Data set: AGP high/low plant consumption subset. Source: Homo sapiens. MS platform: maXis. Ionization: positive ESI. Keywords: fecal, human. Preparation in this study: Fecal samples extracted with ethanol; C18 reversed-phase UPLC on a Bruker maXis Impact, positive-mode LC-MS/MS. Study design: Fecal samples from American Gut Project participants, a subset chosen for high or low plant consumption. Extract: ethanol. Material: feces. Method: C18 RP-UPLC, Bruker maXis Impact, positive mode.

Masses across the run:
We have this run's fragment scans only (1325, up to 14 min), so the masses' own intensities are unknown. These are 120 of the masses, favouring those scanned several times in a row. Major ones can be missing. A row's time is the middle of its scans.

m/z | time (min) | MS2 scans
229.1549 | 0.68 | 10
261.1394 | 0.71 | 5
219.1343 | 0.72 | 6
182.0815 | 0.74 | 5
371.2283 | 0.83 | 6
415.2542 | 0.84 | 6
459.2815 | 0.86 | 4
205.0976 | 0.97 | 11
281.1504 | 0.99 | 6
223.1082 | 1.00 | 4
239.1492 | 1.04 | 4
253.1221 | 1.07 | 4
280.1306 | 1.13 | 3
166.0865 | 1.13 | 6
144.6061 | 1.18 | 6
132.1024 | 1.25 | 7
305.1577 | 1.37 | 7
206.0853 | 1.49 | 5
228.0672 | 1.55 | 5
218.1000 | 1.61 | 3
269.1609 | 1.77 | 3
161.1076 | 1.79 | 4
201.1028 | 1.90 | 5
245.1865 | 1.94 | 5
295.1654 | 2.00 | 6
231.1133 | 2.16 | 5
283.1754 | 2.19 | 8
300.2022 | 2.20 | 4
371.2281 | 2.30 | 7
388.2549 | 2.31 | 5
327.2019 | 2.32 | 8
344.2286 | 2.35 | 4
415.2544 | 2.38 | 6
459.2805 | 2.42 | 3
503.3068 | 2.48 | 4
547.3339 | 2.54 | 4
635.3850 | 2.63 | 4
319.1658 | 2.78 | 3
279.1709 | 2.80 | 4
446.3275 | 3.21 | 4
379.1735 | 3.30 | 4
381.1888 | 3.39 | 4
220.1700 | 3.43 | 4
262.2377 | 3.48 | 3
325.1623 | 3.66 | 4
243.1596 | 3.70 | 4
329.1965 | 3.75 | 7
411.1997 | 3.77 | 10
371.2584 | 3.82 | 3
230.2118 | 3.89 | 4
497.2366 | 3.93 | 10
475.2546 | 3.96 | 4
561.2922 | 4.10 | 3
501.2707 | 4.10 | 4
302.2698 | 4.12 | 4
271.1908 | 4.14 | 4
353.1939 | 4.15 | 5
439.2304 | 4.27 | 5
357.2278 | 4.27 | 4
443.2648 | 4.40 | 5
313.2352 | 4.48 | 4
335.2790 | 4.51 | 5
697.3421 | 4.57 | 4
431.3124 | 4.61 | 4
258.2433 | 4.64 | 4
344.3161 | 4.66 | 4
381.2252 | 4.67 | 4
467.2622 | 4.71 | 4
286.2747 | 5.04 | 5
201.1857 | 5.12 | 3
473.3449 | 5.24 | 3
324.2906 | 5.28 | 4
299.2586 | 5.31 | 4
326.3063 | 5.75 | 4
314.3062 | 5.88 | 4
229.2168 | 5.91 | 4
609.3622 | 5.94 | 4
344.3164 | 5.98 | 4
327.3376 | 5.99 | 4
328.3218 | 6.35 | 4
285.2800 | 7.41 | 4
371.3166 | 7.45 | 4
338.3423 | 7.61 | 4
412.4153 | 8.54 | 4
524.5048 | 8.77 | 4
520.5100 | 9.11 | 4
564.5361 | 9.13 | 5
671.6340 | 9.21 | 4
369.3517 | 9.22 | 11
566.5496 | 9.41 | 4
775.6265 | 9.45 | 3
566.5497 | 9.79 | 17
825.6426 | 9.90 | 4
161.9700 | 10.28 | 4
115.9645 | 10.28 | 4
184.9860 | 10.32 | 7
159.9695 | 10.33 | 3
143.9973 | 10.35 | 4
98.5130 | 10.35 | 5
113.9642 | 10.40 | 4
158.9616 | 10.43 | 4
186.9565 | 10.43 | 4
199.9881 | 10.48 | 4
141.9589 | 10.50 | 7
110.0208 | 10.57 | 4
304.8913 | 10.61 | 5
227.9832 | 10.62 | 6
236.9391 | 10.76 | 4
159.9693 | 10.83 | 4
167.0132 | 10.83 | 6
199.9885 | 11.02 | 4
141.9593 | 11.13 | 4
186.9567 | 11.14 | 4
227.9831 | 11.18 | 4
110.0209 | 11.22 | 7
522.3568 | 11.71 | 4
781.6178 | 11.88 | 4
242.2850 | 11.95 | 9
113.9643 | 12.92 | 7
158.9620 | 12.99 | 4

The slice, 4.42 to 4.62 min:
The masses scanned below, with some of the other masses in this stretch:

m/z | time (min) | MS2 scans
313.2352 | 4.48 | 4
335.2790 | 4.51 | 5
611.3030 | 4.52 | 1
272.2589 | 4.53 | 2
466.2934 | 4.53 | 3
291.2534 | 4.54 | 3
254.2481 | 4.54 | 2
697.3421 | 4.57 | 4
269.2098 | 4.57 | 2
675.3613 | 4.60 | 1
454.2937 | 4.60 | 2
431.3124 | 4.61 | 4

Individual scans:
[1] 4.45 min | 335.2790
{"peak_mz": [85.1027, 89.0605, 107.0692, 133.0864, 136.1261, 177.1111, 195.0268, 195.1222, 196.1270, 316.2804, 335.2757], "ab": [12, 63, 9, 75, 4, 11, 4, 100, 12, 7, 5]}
C18H39O5+; most likely C18H38O5 as [M+H]+. No structure assigned. A better scan would help confirm this.
Chance of each structure for C18H38O5 [M+H]+: 2-[2-[2-(2-decoxyethoxy)ethoxy]ethoxy]ethanol, CCCCCCCCCCOCCOCCOCCOCCO 0.28; none of these 0.72
Annotated peaks: 195.1222 C8H19O5+

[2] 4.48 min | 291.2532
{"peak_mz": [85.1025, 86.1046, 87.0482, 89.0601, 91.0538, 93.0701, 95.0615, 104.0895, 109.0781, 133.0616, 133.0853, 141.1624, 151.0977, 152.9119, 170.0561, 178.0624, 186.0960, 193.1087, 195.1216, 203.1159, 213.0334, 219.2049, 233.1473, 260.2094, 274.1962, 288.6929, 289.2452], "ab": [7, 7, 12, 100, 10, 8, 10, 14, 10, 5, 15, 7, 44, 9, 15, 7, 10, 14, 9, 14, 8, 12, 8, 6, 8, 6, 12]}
C16H35O4+; most likely C16H34O4 as [M+H]+. No structure assigned.
Chance of each structure for C16H34O4 [M+H]+: 2-[2-(2-decoxyethoxy)ethoxy]ethanol, CCCCCCCCCCOCCOCCOCCO 0.40; none of these 0.60
Annotated peaks: 151.0977 C6H15O4+; 93.0701 C7H9+; 91.0538 C7H7+

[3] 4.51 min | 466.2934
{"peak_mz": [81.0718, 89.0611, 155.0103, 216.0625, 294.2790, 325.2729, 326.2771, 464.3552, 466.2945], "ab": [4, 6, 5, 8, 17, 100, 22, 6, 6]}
Lipid: LPE 17:1 (C22H44NO7P, [M+H]+). The chain is known only by its carbons and double bonds.
Annotated peaks: 466.2945 precursor; 325.2729 C20H37O3+; 294.2790 C19H36NO+; 155.0103 C3H8O5P+

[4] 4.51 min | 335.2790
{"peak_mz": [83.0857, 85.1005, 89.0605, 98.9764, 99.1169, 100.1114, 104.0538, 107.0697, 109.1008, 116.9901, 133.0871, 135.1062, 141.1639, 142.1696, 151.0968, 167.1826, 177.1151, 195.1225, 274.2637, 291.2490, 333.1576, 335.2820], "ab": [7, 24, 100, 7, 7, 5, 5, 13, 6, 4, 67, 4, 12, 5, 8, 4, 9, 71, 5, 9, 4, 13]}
C18H39O5+; most likely C18H38O5 as [M+H]+. No structure assigned. A better scan would help confirm this.
Chance of each structure for C18H38O5 [M+H]+: 2-[2-[2-(2-decoxyethoxy)ethoxy]ethoxy]ethanol, CCCCCCCCCCOCCOCCOCCOCCO 0.28; none of these 0.72
Annotated peaks: 335.2820 precursor; 195.1225 C8H19O5+; 151.0968 C6H15O4+; 141.1639 C10H21+; 109.1008 C8H13+; 107.0697 C4H11O3+; 99.1169 C7H15+; 85.1005 C6H13+; 83.0857 C6H11+

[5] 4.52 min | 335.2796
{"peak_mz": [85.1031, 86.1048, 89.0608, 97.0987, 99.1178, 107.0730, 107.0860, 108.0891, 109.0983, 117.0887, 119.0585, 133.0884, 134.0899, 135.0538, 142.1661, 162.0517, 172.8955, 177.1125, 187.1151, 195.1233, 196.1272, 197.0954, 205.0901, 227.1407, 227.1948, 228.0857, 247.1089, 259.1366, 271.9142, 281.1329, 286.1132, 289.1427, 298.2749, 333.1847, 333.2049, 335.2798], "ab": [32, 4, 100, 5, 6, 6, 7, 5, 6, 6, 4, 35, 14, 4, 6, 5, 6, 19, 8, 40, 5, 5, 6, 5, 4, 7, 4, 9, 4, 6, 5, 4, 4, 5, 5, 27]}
C18H39O5+; most likely C18H38O5 as [M+H]+. No structure assigned. A better scan would help confirm this.
Chance of each structure for C18H38O5 [M+H]+: 2-[2-[2-(2-decoxyethoxy)ethoxy]ethoxy]ethanol, CCCCCCCCCCOCCOCCOCCOCCO 0.28; none of these 0.72
Annotated peaks: 335.2798 precursor; 195.1233 C8H19O5+; 107.0860 C8H11+; 99.1178 C7H15+

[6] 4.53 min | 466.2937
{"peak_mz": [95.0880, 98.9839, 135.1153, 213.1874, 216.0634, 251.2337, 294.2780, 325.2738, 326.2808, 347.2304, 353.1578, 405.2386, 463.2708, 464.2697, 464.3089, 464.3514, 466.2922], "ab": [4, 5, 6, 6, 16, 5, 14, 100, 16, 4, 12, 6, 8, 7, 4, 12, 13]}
Fragments are those of a lysophosphatidylethanolamine. Mass fits LPE 17:1, C22H44NO7P, as [M+H]+. Double-bond position and branching are not determined.
Annotated peaks: 466.2922 precursor; 325.2738 C20H37O3+; 216.0634 C5H15NO6P+; 98.9839 H4O4P+

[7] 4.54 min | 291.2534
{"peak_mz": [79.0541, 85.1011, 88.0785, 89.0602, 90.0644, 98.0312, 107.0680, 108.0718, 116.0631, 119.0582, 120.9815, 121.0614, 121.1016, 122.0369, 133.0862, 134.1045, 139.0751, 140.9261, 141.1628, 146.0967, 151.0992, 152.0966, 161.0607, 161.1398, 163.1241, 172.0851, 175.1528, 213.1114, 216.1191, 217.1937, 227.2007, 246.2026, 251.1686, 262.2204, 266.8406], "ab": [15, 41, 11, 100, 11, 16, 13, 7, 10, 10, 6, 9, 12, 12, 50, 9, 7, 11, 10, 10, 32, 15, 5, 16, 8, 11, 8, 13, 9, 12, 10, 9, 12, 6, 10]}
C16H35O4+; most likely C16H34O4 as [M+H]+. No structure assigned. Class: Organooxygen compounds.
Chance of each structure for C16H34O4 [M+H]+: 2-[2-(2-decoxyethoxy)ethoxy]ethanol, CCCCCCCCCCOCCOCCOCCO 0.39; 2-[2-[2-(3-methylnonoxy)ethoxy]ethoxy]ethanol, CCCCCCC(C)CCOCCOCCOCCO 0.04; none of these 0.57
Annotated peaks: 227.2007 C14H27O2+; 121.1016 C9H13+; 85.1011 C6H13+; 79.0541 C6H7+

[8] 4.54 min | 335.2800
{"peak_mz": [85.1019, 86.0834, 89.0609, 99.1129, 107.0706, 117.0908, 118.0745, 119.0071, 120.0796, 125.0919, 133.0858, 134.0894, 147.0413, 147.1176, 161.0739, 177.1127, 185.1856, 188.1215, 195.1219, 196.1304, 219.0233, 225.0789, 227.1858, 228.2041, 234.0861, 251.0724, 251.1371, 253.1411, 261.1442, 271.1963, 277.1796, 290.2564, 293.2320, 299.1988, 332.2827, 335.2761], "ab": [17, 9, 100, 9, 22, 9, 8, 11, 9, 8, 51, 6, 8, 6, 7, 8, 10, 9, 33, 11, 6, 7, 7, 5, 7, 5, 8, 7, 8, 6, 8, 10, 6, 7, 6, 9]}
Ion formula C18H39O5+; adduct and structure open. A better scan would help confirm this.

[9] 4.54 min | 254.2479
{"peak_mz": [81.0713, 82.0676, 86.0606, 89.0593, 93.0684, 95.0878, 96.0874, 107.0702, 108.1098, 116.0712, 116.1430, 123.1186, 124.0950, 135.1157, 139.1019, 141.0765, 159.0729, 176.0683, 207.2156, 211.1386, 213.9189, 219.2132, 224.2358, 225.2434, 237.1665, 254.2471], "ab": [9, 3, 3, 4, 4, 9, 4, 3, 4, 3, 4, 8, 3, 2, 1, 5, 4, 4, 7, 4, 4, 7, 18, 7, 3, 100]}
Ion formula C16H32NO+; adduct and structure open. A better scan would help confirm this.

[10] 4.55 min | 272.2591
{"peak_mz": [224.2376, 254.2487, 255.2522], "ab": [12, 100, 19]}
C16H34NO2+; most likely C16H33NO2 as [M+H]+. No structure assigned.
Annotated peaks: 254.2487 C16H32NO+ (H2O lost); 224.2376 C15H30N+ (CH4O2 lost)

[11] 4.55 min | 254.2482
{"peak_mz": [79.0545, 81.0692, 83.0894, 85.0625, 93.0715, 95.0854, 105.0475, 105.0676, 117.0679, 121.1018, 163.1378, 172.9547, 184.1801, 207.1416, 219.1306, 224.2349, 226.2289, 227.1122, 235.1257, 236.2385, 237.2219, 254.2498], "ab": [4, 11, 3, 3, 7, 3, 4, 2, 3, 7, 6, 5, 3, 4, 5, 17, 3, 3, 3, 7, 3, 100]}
Ion formula C16H32NO+; adduct and structure open.

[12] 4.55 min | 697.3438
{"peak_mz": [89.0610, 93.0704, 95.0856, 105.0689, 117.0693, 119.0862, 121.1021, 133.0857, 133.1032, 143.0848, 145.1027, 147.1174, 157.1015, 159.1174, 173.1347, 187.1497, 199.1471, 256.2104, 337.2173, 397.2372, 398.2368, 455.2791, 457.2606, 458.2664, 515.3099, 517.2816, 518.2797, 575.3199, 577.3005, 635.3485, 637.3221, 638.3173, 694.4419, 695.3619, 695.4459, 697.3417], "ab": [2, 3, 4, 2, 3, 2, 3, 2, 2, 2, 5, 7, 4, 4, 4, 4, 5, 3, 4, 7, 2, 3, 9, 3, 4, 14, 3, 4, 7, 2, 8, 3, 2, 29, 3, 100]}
Neutral losses: C2H4O2 to 637.3221, C6H12O6 to 517.2816. Low-mass fragments fit 159.1174 C12H15+, 157.1015 C12H13+, 147.1174 C11H15+, 121.1021 C9H13+, 119.0862 C9H11+, 95.0856 C7H11+, 93.0704 C7H9+. Formula: undetermined. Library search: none.

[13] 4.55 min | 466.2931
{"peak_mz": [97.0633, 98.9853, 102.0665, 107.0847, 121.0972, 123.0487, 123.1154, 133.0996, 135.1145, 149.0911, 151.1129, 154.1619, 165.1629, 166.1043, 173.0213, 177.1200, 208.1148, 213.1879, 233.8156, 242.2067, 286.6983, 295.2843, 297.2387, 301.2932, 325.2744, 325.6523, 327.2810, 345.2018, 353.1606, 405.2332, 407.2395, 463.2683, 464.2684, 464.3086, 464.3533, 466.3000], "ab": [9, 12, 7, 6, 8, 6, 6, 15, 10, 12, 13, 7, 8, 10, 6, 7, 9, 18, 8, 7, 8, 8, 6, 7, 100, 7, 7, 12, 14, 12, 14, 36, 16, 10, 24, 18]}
lysophosphatidylethanolamine; LPE 17:1; C22H44NO7P; [M+H]+.
Annotated peaks: 325.2744 C20H37O3+; 173.0213 C3H10O6P+; 151.1129 C10H15O+; 98.9853 H4O4P+

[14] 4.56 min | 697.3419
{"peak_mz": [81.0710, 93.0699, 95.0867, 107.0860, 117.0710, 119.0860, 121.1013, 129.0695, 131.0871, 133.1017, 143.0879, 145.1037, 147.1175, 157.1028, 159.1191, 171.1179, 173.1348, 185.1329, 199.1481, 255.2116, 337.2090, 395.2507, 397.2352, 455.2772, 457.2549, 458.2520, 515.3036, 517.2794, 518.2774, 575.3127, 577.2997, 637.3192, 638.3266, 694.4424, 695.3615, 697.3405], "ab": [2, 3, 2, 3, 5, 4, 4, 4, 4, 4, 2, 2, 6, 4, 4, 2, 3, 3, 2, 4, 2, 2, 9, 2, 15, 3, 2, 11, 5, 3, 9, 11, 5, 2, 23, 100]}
Neutral losses: C2H4O2 to 637.3192, C6H12O6 to 517.2794. Low-mass fragments fit 171.1179 C13H15+, 147.1175 C11H15+, 133.1017 C10H13+, 129.0695 C10H9+, 121.1013 C9H13+, 119.0860 C9H11+, 107.0860 C8H11+, 93.0699 C7H9+. Formula: undetermined. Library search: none.

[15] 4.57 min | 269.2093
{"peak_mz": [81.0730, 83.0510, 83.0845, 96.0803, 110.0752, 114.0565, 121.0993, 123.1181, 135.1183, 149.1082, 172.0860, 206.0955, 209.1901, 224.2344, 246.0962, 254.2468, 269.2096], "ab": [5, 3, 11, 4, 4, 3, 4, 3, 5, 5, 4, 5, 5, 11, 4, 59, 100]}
Formula: undetermined. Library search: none.

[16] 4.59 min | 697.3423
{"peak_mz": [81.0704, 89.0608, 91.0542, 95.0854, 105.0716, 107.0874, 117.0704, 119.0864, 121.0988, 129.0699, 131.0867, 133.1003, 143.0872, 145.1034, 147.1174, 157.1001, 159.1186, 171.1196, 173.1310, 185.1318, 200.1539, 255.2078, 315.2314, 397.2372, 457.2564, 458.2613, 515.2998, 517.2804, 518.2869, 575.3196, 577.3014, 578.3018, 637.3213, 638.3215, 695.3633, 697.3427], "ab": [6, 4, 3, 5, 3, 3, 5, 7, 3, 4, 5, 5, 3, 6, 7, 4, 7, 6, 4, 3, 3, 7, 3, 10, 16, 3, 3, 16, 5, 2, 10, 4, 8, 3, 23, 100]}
Neutral losses: C2H4O2 to 637.3213, C6H12O6 to 517.2804. Low-mass fragments fit 147.1174 C11H15+, 129.0699 C10H9+, 119.0864 C9H11+, 117.0704 C9H9+, 95.0854 C7H11+, 91.0542 C7H7+, 81.0704 C6H9+. Formula: undetermined. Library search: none.

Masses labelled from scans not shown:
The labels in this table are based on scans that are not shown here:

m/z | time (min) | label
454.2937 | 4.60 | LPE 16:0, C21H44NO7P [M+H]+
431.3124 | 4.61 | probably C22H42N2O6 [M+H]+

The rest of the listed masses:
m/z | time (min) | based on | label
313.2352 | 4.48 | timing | probably [M+Na]+ of the molecule that gives 291.2534 (C16H34O4)
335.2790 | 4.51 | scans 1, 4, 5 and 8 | probably C18H38O5 [M+H]+
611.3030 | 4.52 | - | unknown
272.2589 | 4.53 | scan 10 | probably C16H33NO2 [M+H]+
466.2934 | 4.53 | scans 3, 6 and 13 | LPE 17:1, C22H44NO7P [M+H]+
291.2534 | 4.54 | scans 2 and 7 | probably C16H34O4 [M+H]+
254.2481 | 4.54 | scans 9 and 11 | probably C16H32NO+
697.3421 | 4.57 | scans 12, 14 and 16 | unknown
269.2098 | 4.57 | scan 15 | unknown
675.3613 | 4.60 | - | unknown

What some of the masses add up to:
- At 4.54 min, 2 masses probably come from one molecule, C16H34O4: 291.2534 [M+H]+ and 313.2352 [M+Na]+.